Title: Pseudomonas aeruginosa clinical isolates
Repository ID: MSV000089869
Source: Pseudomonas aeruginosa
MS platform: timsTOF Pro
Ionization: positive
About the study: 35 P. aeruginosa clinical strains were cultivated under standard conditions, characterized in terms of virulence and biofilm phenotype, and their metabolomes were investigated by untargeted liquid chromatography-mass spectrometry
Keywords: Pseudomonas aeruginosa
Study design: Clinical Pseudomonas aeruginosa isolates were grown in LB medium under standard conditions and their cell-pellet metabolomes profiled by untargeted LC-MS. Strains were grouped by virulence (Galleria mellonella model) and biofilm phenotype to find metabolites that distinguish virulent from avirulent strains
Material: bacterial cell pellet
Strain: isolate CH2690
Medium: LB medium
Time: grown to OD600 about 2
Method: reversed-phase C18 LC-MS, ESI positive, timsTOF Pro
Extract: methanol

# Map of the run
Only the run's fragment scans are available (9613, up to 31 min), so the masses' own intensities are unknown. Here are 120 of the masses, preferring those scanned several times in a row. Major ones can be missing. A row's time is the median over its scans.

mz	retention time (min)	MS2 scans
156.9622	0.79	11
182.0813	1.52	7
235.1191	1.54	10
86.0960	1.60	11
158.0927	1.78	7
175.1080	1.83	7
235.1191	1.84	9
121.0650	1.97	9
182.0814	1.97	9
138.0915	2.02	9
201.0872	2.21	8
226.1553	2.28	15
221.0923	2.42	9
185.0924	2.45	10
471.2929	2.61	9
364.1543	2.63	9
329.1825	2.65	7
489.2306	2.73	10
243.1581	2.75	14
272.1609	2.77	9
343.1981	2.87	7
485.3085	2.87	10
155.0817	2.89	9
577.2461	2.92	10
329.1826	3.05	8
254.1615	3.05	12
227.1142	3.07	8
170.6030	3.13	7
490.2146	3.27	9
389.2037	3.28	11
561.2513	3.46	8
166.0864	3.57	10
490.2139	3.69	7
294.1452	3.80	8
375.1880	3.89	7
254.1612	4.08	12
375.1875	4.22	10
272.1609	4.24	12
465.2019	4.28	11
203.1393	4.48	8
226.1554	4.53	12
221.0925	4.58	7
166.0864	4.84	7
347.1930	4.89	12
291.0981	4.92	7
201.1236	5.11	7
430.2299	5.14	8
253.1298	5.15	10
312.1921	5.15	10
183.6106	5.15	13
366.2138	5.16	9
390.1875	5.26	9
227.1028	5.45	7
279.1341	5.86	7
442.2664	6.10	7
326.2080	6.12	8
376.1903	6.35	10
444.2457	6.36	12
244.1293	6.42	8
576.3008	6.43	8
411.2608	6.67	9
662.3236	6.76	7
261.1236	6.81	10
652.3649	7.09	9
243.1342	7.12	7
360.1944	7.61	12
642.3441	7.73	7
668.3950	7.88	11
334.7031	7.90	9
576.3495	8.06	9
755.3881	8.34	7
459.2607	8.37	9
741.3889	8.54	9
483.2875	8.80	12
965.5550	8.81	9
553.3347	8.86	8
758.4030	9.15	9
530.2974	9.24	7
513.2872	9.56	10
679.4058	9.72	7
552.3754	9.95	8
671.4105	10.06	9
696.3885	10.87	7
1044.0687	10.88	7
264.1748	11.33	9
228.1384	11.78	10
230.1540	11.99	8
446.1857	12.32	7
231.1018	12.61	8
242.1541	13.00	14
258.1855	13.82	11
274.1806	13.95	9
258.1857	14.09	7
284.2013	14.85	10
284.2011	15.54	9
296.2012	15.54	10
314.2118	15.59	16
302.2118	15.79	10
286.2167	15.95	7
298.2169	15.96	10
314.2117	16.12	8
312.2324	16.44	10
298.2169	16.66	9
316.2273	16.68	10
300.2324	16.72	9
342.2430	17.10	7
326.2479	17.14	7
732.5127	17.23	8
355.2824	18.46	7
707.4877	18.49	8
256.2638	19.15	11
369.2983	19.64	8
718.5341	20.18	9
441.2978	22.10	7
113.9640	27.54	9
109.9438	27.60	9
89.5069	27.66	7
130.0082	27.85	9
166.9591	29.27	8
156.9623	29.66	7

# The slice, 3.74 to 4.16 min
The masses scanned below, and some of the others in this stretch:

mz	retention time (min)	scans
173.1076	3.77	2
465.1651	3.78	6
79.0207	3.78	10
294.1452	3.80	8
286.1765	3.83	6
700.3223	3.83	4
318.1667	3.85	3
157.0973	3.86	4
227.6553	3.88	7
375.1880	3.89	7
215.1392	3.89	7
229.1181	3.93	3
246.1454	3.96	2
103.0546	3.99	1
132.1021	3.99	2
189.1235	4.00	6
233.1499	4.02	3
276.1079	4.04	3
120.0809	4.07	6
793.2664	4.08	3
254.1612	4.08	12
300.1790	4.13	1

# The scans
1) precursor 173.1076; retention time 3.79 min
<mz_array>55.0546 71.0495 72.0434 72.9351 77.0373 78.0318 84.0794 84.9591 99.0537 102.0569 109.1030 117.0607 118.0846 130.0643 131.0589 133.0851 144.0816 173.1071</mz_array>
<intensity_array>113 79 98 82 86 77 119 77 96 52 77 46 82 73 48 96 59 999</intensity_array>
Best ion formula, uncertain: C11H13N2+. This scan alone may not settle the call.

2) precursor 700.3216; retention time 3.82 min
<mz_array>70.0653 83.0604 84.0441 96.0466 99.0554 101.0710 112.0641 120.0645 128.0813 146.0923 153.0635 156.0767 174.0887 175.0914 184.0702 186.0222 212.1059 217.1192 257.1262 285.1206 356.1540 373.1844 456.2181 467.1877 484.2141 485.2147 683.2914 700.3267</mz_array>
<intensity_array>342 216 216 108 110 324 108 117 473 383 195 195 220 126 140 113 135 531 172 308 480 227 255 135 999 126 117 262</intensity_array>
By mass alone: 156.0767 C6H10N3O2+, 146.0923 C5H12N3O2+, 128.0813 C5H10N3O+, 101.0710 C4H9N2O+, 99.0554 C4H7N2O+, 84.0441 C4H6NO+, 83.0604 C4H7N2+, 70.0653 C4H8N+. Formula: undetermined. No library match.

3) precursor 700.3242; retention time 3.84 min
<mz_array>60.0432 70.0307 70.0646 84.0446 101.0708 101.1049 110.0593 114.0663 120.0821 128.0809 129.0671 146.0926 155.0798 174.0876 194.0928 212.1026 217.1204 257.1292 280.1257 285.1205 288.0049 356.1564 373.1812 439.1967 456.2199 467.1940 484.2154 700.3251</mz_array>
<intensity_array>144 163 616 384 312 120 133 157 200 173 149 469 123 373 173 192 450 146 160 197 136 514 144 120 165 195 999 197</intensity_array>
Formula only (level 4): C37H42FN7O6, [M+H]+.
Peak formulas, by exact mass:
- 70.0646 C4H8N+
- 84.0446 C4H6NO+
- 101.0708 C4H9N2O+
- 110.0593 C6H8NO+
- 114.0663 C4H8N3O+
- 120.0821 C5H11FNO+
- 146.0926 C5H12N3O2+
- 155.0798 C5H9N5O+•
- 174.0876 C6H12N3O3+
- 212.1026 C9H14N3O3+
- 467.1940 C24H27N4O6+
- 700.3251 precursor

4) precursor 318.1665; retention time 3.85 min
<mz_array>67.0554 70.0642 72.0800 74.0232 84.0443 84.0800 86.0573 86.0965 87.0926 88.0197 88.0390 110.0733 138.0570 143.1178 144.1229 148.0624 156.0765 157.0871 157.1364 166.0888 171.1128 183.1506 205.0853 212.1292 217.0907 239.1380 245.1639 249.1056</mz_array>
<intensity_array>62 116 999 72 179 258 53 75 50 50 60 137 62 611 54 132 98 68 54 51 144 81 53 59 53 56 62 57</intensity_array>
C13H24N3O6+; most likely C13H23N3O6 as [M+H]+. No structure assigned. (p = 0.84).
Peak formulas, by exact mass:
- 72.0800 C4H10N+
- 74.0232 C2H4NO2+
- 84.0443 C4H6NO+
- 84.0800 C5H10N+
- 86.0965 C5H12N+
- 87.0926 C4H11N2+
- 88.0390 C3H6NO2+
- 143.1178 C7H15N2O+ loss of C6H9NO5
- 148.0624 C8H8N2O+•
- 156.0765 C6H10N3O2+ loss of C7H14O4
- 171.1128 C8H15N2O2+ loss of C5H9NO4
- 205.0853 C12H13O3+
- 212.1292 C11H18NO3+ loss of C2H6N2O3
Chance of each structure for C13H23N3O6 [M+H]+:
- Val-Ala-Glu, CC(NC(=O)C(N)C(C)C)C(=O)NC(CCC(=O)O)C(=O)O (19%)
- Ala-Val-Glu, CC(N)C(=O)NC(C(=O)NC(CCC(=O)O)C(=O)O)C(C)C (13%)
- Val-Glu-Ala, CC(NC(=O)C(CCC(=O)O)NC(=O)C(N)C(C)C)C(=O)O (4%)
- none of these (64%)

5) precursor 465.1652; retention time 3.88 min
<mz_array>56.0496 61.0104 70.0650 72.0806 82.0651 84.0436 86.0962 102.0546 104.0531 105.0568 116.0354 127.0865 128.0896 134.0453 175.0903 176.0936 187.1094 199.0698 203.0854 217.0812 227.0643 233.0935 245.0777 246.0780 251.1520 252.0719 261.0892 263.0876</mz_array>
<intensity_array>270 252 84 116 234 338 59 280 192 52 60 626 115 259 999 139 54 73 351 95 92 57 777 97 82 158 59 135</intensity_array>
C17H29N4O9S+; most likely C17H28N4O9S as [M+H]+. No structure assigned. (p = 0.97). Likely class: Polypeptides.
Peak formulas, by exact mass:
- 56.0496 C3H6N+
- 61.0104 C2H5S+
- 70.0650 C4H8N+
- 72.0806 C4H10N+
- 82.0651 C5H8N+
- 84.0436 C4H6NO+
- 86.0962 C5H12N+
- 102.0546 C4H8NO2+
- 104.0531 C4H10NS+
- 127.0865 C6H11N2O+
- 134.0453 C4H8NO4+
- 175.0903 C7H15N2OS+
- 217.0812 C8H13N2O5+
- 227.0643 C13H11N2S+
- 245.0777 C9H13N2O6+
- 252.0719 C8H14NO8+
- 263.0876 C9H15N2O7+
Chance of each structure for C17H28N4O9S [M+H]+:
- CSCCC(NC(=O)C(C)N)C(=O)NC(CCC(=O)O)C(=O)NC(CC(=O)O)C(=O)O (in silico) (17%)
- none of these (83%)

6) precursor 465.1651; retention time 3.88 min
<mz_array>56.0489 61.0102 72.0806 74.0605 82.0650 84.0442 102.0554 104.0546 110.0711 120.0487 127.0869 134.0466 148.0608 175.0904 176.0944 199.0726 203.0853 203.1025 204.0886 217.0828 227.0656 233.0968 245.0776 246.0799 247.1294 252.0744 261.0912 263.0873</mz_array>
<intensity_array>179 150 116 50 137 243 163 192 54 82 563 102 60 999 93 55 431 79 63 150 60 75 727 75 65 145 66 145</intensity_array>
C17H29N4O9S+; most likely C17H28N4O9S as [M+H]+. No structure assigned. (p = 0.98). Likely class: Polypeptides.
Peak formulas, by exact mass:
- 56.0489 C3H6N+
- 61.0102 C2H5S+
- 72.0806 C4H10N+
- 74.0605 C3H8NO+
- 82.0650 C5H8N+
- 84.0442 C4H6NO+
- 102.0554 C4H8NO2+
- 110.0711 C5H8N3+
- 120.0487 C4H10NOS+
- 127.0869 C6H11N2O+
- 148.0608 C5H10NO4+
- 175.0904 C7H15N2OS+
- 203.1025 C8H15N2O4+
- 217.0828 C8H13N2O5+
- 227.0656 C9H11N2O5+
- 245.0776 C9H13N2O6+
- 247.1294 C10H19N2O5+
- 252.0744 C11H12N2O5+•
- 261.0912 C10H17N2O4S+
- 263.0873 C9H15N2O7+
Chance of each structure for C17H28N4O9S [M+H]+:
- CSCCC(NC(=O)C(C)N)C(=O)NC(CCC(=O)O)C(=O)NC(CC(=O)O)C(=O)O (in silico) (17%)
- none of these (83%)

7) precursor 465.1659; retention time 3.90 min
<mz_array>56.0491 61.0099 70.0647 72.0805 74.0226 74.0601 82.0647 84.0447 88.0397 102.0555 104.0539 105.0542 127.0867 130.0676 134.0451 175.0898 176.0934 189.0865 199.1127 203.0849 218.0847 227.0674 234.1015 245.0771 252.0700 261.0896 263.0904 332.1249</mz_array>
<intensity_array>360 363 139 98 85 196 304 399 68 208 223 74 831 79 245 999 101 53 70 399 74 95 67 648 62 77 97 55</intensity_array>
C17H29N4O9S+; most likely C17H28N4O9S as [M+H]+. No structure assigned. (p = 0.98). Likely class: Polypeptides.
Peak formulas, by exact mass:
- 56.0491 C3H6N+
- 61.0099 C2H5S+
- 70.0647 C4H8N+
- 72.0805 C4H10N+
- 74.0601 C3H8NO+
- 82.0647 C5H8N+
- 84.0447 C4H6NO+
- 88.0397 C3H6NO2+
- 102.0555 C4H8NO2+
- 104.0539 C4H10NS+
- 105.0542 C4H9O3+
- 127.0867 C6H11N2O+
- 130.0676 C6H12NS+
- 134.0451 C4H8NO4+
- 175.0898 C7H15N2OS+
- 189.0865 C7H13N2O4+
- 199.1127 C14H15O+
- 218.0847 C9H16NO3S+
- 227.0674 C9H11N2O5+
- 245.0771 C9H13N2O6+
- 261.0896 C10H17N2O4S+
- 332.1249 C16H18N3O5+
Chance of each structure for C17H28N4O9S [M+H]+:
- CSCCC(NC(=O)C(C)N)C(=O)NC(CCC(=O)O)C(=O)NC(CC(=O)O)C(=O)O (in silico) (17%)
- none of these (83%)

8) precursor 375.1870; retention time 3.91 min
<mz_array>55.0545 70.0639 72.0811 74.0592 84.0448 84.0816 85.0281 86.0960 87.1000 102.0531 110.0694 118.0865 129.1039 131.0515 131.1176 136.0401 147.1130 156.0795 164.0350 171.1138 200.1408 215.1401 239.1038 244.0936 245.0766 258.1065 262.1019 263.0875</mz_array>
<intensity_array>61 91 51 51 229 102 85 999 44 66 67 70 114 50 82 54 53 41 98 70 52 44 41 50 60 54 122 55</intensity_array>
C15H27N4O7+; most likely C15H26N4O7 as [M+H]+. No structure assigned. This scan alone may not settle the call. (p = 0.87).
Peak formulas, by exact mass:
- 55.0545 C4H7+
- 72.0811 C4H10N+
- 84.0448 C4H6NO+
- 84.0816 C5H10N+
- 85.0281 C4H5O2+
- 86.0960 C5H12N+
- 118.0865 C5H12NO2+
- 131.1176 C6H15N2O+
- 136.0401 C7H6NO2+
- 147.1130 C6H15N2O2+
- 164.0350 C8H6NO3+
- 171.1138 C8H15N2O2+
- 215.1401 C10H19N2O3+ loss of C5H8N2O4
- 239.1038 C11H15N2O4+ loss of C4H12N2O3
- 244.0936 C9H14N3O5+ loss of C6H13NO2
- 245.0766 C9H13N2O6+ loss of C6H14N2O
- 263.0875 C9H15N2O7+ loss of C6H12N2
Chance of each structure for C15H26N4O7 [M+H]+:
- Leu-Asn-Glu, CC(C)CC(N)C(=O)NC(CC(N)=O)C(=O)NC(CCC(=O)O)C(=O)O (22%)
- Ile-Asn-Glu, CCC(C)C(N)C(=O)NC(CC(N)=O)C(=O)NC(CCC(=O)O)C(=O)O (5%)
- none of these (73%)

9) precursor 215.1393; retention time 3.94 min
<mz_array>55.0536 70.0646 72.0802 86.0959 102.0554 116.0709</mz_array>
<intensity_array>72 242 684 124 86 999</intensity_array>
C10H18N2O3, seen as [M+H]+. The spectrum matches Valylproline, CC(C)C(N)C(=O)N1CCCC1C(=O)O (MSI level 2).
Peak formulas, by exact mass:
- 55.0536 C4H7+ loss of C6H12N2O3
- 70.0646 C4H8N+ pyrrolinium (proline/pyrrolidine immonium)
- 72.0802 C4H10N+ valine immonium
- 86.0959 C5H12N+ loss of C5H7NO3
- 116.0709 C5H10NO2+ (piece *N1CCCC1C(=O)O)

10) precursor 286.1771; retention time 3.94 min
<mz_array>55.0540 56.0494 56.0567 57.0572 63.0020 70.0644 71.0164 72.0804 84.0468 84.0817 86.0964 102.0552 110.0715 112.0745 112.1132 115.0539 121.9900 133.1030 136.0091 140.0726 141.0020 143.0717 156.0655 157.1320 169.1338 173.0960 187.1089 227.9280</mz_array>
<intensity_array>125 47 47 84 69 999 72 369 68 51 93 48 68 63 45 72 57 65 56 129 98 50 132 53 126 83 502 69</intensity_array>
C13H24N3O4+; most likely C13H23N3O4 as [M+H]+. No structure assigned. (p = 0.80).
Peak formulas, by exact mass:
- 55.0540 C4H7+
- 56.0494 C3H6N+
- 70.0644 C4H8N+
- 72.0804 C4H10N+
- 84.0817 C5H10N+
- 86.0964 C5H12N+
- 102.0552 C4H8NO2+ loss of C9H16N2O2
- 110.0715 C5H8N3+ loss of C8H16O4
- 115.0539 C9H7+
- 156.0655 C7H10NO3+ loss of C6H14N2O
- 169.1338 C9H17N2O+ loss of C4H7NO3
- 173.0960 C12H13O+
- 187.1089 C8H15N2O3+ loss of C5H9NO
Chance of each structure for C13H23N3O4 [M+H]+:
- Val-Pro-Ala, CC(NC(=O)C1CCCN1C(=O)C(N)C(C)C)C(=O)O (9%)
- Pro-Val-Ala, CC(NC(=O)C(NC(=O)C1CCCN1)C(C)C)C(=O)O (7%)
- COC(=O)CNC(=O)C1CCCN1C(=O)C(N)C(C)C (in silico) (5%)
- none of these (79%)

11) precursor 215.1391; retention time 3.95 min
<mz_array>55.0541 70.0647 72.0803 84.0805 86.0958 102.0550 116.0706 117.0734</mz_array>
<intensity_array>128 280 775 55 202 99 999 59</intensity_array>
Putatively Valylproline (C10H18N2O3, [M+H]+): CC(C)C(N)C(=O)N1CCCC1C(=O)O. Class: Organic acids and derivatives / Carboxylic acids and derivatives.
Peak formulas, by exact mass:
- 55.0541 C4H7+ loss of C6H12N2O3
- 70.0647 C4H8N+ pyrrolinium (proline/pyrrolidine immonium)
- 72.0803 C4H10N+ valine immonium
- 84.0805 C5H10N+ loss of C5H9NO3
- 86.0958 C5H12N+ loss of C5H7NO3
- 116.0706 C5H10NO2+ (piece *N1CCCC1C(=O)O)

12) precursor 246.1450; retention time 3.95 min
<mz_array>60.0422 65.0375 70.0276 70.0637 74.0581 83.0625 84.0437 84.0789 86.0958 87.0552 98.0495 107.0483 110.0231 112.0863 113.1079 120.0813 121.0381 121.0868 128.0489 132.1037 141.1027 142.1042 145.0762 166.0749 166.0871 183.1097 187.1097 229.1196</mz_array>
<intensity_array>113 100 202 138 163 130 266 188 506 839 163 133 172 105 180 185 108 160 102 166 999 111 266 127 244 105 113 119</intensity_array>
C10H20N3O4+; most likely C10H19N3O4 as [M+H]+. No structure assigned. (p = 0.82). Likely class: Carboxylic acids and derivatives.
Peak formulas, by exact mass:
- 84.0437 C4H6NO+ loss of C6H14N2O3
- 86.0958 C5H12N+ loss of C5H8N2O4
- 87.0552 C3H7N2O+ loss of C7H13NO3
- 107.0483 C7H7O+
- 110.0231 C5H4NO2+
- 112.0863 C5H10N3+ loss of C5H10O4
- 113.1079 C6H13N2+ loss of C4H7NO4
- 120.0813 C8H10N+
- 121.0868 C5H13O3+ loss of C5H7N3O
- 128.0489 C9H6N+
- 141.1027 C7H13N2O+ loss of C3H7NO3
- 145.0762 C9H9N2+
- 166.0871 C9H12NO2+
Chance of each structure for C10H19N3O4 [M+H]+:
- Asparaginyl-Isoleucine, CCC(C)C(NC(=O)C(N)CC(N)=O)C(=O)O (15%)
- Asn-Leu, CC(C)CC(NC(=O)C(N)CC(N)=O)C(=O)O (15%)
- leucylasparagine, CC(C)CC(N)C(=O)NC(CC(N)=O)C(=O)O (3%)
- none of these (67%)

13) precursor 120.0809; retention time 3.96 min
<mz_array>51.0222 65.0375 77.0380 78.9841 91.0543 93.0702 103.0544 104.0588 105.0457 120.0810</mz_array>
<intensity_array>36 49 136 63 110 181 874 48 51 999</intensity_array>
Composition C8H10N+; not identified further. (p = 1.00).
Peak formulas, by exact mass:
- 51.0222 C4H3+ loss of C4H7N
- 77.0380 C6H5+ loss of C2H5N
- 91.0543 C7H7+ loss of CH3N
- 93.0702 C7H9+ loss of HCN
- 103.0544 C8H7+ loss of NH3
- 120.0810 precursor

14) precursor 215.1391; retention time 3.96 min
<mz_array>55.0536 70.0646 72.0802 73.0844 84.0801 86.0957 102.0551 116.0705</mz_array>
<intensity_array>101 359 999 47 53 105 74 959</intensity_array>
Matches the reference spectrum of Valylproline. Formula C10H18N2O3, ion [M+H]+, structure CC(C)C(N)C(=O)N1CCCC1C(=O)O. Compound class: Organic acids and derivatives / Carboxylic acids and derivatives.
Peak formulas, by exact mass:
- 55.0536 C4H7+ loss of C6H12N2O3
- 70.0646 C4H8N+ pyrrolinium (proline/pyrrolidine immonium)
- 72.0802 C4H10N+ valine immonium
- 84.0801 C5H10N+ loss of C5H9NO3
- 86.0957 C5H12N+ loss of C5H7NO3
- 116.0705 C5H10NO2+ (piece *N1CCCC1C(=O)O)

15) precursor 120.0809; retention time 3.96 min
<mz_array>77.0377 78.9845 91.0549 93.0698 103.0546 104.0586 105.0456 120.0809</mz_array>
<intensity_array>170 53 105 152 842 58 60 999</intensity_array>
Composition C8H10N+; not identified further. (p = 1.00).
Peak formulas, by exact mass:
- 77.0377 C6H5+ loss of C2H5N
- 91.0549 C7H7+ loss of CH3N
- 93.0698 C7H9+ loss of HCN
- 103.0546 C8H7+ loss of NH3
- 120.0809 precursor

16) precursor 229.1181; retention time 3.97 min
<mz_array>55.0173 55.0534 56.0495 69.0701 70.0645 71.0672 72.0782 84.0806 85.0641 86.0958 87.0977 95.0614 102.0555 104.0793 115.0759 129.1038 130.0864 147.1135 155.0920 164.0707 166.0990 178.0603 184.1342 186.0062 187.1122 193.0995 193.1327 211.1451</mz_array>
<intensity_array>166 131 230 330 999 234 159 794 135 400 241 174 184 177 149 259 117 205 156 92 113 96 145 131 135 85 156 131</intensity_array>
Appears at about the same time as scan 12, and the two masses fit one molecule, C10H19N3O4, as [M+H]+ there and [M+H-NH3]+ here. That would make the ion C10H17N2O4+.
Peak formulas, by exact mass:
- 55.0173 C3H3O+ loss of C7H14N2O3
- 55.0534 C4H7+ loss of C6H10N2O4
- 56.0495 C3H6N+ loss of C7H11NO4
- 69.0701 C5H9+ loss of C5H8N2O4
- 70.0645 C4H8N+ loss of C6H9NO4
- 84.0806 C5H10N+ loss of C5H7NO4
- 85.0641 C5H9O+ loss of C5H8N2O3
- 86.0958 C5H12N+ loss of C5H5NO4
- 95.0614 C5H7N2+ loss of C5H10O4
- 102.0555 C4H8NO2+ loss of C6H9NO2
- 115.0759 C6H11O2+ loss of C4H6N2O2
- 130.0864 C6H12NO2+ loss of C4H5NO2
- 147.1135 C6H15N2O2+ loss of C4H2O2
- 164.0707 C9H10NO2+

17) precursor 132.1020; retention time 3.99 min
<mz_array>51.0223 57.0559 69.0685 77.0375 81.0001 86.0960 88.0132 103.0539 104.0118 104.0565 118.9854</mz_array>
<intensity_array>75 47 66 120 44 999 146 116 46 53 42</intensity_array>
C6H14NO2+; most likely C6H13NO2 as [M+H]+. No structure assigned. This scan alone may not settle the call. (p = 0.90).
Peak formulas, by exact mass:
- 51.0223 C4H3+
- 86.0960 C5H12N+ loss of CH2O2
Chance of each structure for C6H13NO2 [M+H]+:
- Leucine, CC(C)CC(N)C(=O)O (31%)
- Norleucine, CCCCC(N)C(=O)O (4%)
- none of these (65%)

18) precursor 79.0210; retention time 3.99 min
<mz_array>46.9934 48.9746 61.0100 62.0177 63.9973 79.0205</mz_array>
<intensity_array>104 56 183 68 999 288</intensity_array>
[M+H]+ of C2H6OS, probably Dimethyl sulfoxide, C[S+](C)[O-]. (p = 0.78).
Peak formulas, by exact mass:
- 48.9746 HOS+ loss of C2H6
- 61.0100 C2H5S+ loss of H2O
- 79.0205 precursor
Chance of each structure for C2H6OS [M+H]+:
- Dimethyl sulfoxide, C[S+](C)[O-] (78%)
- none of these (22%)

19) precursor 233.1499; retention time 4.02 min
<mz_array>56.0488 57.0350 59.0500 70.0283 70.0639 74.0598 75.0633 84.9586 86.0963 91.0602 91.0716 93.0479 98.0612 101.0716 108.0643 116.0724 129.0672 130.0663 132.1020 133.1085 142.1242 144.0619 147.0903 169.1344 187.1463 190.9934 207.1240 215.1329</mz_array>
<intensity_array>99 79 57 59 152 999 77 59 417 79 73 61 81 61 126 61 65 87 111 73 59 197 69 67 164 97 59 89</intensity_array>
C10H21N2O4+; most likely C10H20N2O4 as [M+H]+. No structure assigned. (p = 0.78). Likely class: Carboxylic acids and derivatives.
Peak formulas, by exact mass:
- 56.0488 C3H6N+ loss of C7H15NO4
- 59.0500 C3H7O+ loss of C7H14N2O3
- 70.0283 C3H4NO+ loss of C7H17NO3
- 74.0598 C3H8NO+ loss of C7H13NO3
- 86.0963 C5H12N+ loss of C5H9NO4
- 101.0716 C4H9N2O+ loss of C6H12O3
- 132.1020 C6H14NO2+ loss of C4H7NO2
- 169.1344 C9H17N2O+ loss of CH2O2 + H2O

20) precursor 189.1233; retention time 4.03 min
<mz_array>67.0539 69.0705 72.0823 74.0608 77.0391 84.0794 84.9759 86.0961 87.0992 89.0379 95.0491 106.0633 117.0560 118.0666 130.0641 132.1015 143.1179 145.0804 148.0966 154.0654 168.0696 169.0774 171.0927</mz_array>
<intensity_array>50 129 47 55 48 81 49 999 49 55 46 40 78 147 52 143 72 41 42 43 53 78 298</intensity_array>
C8H17N2O3+; most likely C8H16N2O3 as [M+H]+. No structure assigned. (p = 0.87). Likely class: Carboxylic acids and derivatives.
Peak formulas, by exact mass:
- 67.0539 C5H7+ loss of C3H10N2O3
- 69.0705 C5H9+ loss of C3H8N2O3
- 74.0608 C3H8NO+ loss of C5H9NO2
- 77.0391 C6H5+
- 86.0961 C5H12N+ loss of C3H5NO3
- 89.0379 C7H5+
- 95.0491 C6H7O+
- 132.1015 C6H14NO2+ loss of C2H3NO
- 143.1179 C7H15N2O+ loss of CH2O2
- 148.0966 C6H14NO3+ loss of C2H3N
Chance of each structure for C8H16N2O3 [M+H]+:
- Gly-Ile, CCC(C)C(NC(=O)CN)C(=O)O (18%)
- none of these (82%)

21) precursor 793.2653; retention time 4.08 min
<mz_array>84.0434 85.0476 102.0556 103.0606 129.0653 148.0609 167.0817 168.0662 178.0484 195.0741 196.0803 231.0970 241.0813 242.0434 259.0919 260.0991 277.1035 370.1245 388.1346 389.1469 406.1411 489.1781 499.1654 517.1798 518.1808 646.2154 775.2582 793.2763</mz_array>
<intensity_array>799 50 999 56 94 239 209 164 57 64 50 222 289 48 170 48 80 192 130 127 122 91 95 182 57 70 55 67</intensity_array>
By mass alone: 168.0662 C8H10NO3+, 167.0817 C8H11N2O2+, 129.0653 C5H9N2O2+, 102.0556 C4H8NO2+. Formula: undetermined. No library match.

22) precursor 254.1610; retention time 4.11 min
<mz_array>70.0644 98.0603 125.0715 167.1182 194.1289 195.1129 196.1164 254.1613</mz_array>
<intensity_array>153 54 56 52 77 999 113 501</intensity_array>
Tentatively Verpacamide A, NC(N)=NCCCC1NC(=O)C2CCCN2C1=O or a related isomer (C11H19N5O2, [M+H]+). (p = 0.60). Likely class: Carboxylic acids and derivatives.
Peak formulas, by exact mass:
- 70.0644 C4H8N+ loss of C7H12N4O2
- 98.0603 C5H8NO+ loss of C6H12N4O
- 125.0715 C6H9N2O+ loss of C5H11N3O
- 167.1182 C9H15N2O+ loss of C2H5N3O
- 194.1289 C10H16N3O+ loss of CH4N2O
- 195.1129 C10H15N2O2+ loss of CH5N3
- 254.1613 precursor

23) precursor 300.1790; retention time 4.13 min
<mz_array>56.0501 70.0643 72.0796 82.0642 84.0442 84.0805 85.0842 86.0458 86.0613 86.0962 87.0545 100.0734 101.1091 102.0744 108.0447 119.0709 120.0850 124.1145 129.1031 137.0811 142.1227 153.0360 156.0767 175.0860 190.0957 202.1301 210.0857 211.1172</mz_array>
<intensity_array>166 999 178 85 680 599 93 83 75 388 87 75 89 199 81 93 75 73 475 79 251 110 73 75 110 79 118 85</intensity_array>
By mass alone: 142.1227 C8H16NO+, 137.0811 C5H13O4+, 119.0709 C5H11O3+, 108.0447 C6H6NO+, 86.0962 C5H12N+, 84.0805 C5H10N+, 84.0442 C4H6NO+, 56.0501 C3H6N+. Formula: undetermined. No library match.

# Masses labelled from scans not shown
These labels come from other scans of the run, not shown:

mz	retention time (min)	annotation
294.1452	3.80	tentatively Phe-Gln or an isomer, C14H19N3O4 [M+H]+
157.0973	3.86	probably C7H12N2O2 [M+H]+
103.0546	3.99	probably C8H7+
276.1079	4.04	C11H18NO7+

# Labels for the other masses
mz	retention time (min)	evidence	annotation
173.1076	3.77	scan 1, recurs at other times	tentatively C11H13N2+ (perhaps background, or a peak's tail)
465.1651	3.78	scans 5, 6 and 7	probably C17H28N4O9S [M+H]+
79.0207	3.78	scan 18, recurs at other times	likely Dimethyl sulfoxide, C2H6OS [M+H]+, usually a lab contaminant (perhaps background, or a peak's tail)
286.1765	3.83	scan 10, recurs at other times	probably C13H23N3O4 [M+H]+ (perhaps background, or a peak's tail)
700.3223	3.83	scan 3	probably C37H42FN7O6 [M+H]+
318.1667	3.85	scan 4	probably C13H23N3O6 [M+H]+
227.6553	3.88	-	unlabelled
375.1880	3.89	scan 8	probably C15H26N4O7 [M+H]+
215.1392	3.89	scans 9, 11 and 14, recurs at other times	putatively Valylproline, C10H18N2O3 [M+H]+ (perhaps background, or a peak's tail)
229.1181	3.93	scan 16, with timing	probably [M+H-NH3]+ of the molecule that gives 246.1454 (C10H19N3O4)
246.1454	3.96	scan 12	probably C10H19N3O4 [M+H]+
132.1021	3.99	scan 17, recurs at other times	probably C6H13NO2 [M+H]+ (perhaps background, or a peak's tail)
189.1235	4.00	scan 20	probably C8H16N2O3 [M+H]+
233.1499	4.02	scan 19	probably C10H20N2O4 [M+H]+
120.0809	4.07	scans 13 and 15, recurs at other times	C8H10N+ (perhaps background, or a peak's tail)
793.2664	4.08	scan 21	unlabelled
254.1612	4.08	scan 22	tentatively Verpacamide A or an isomer, C11H19N5O2 [M+H]+
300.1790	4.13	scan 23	unlabelled

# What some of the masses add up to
- At 3.96 min, 2 masses probably come from one molecule, C10H19N3O4: 246.1454 [M+H]+ and 229.1181 [M+H-NH3]+.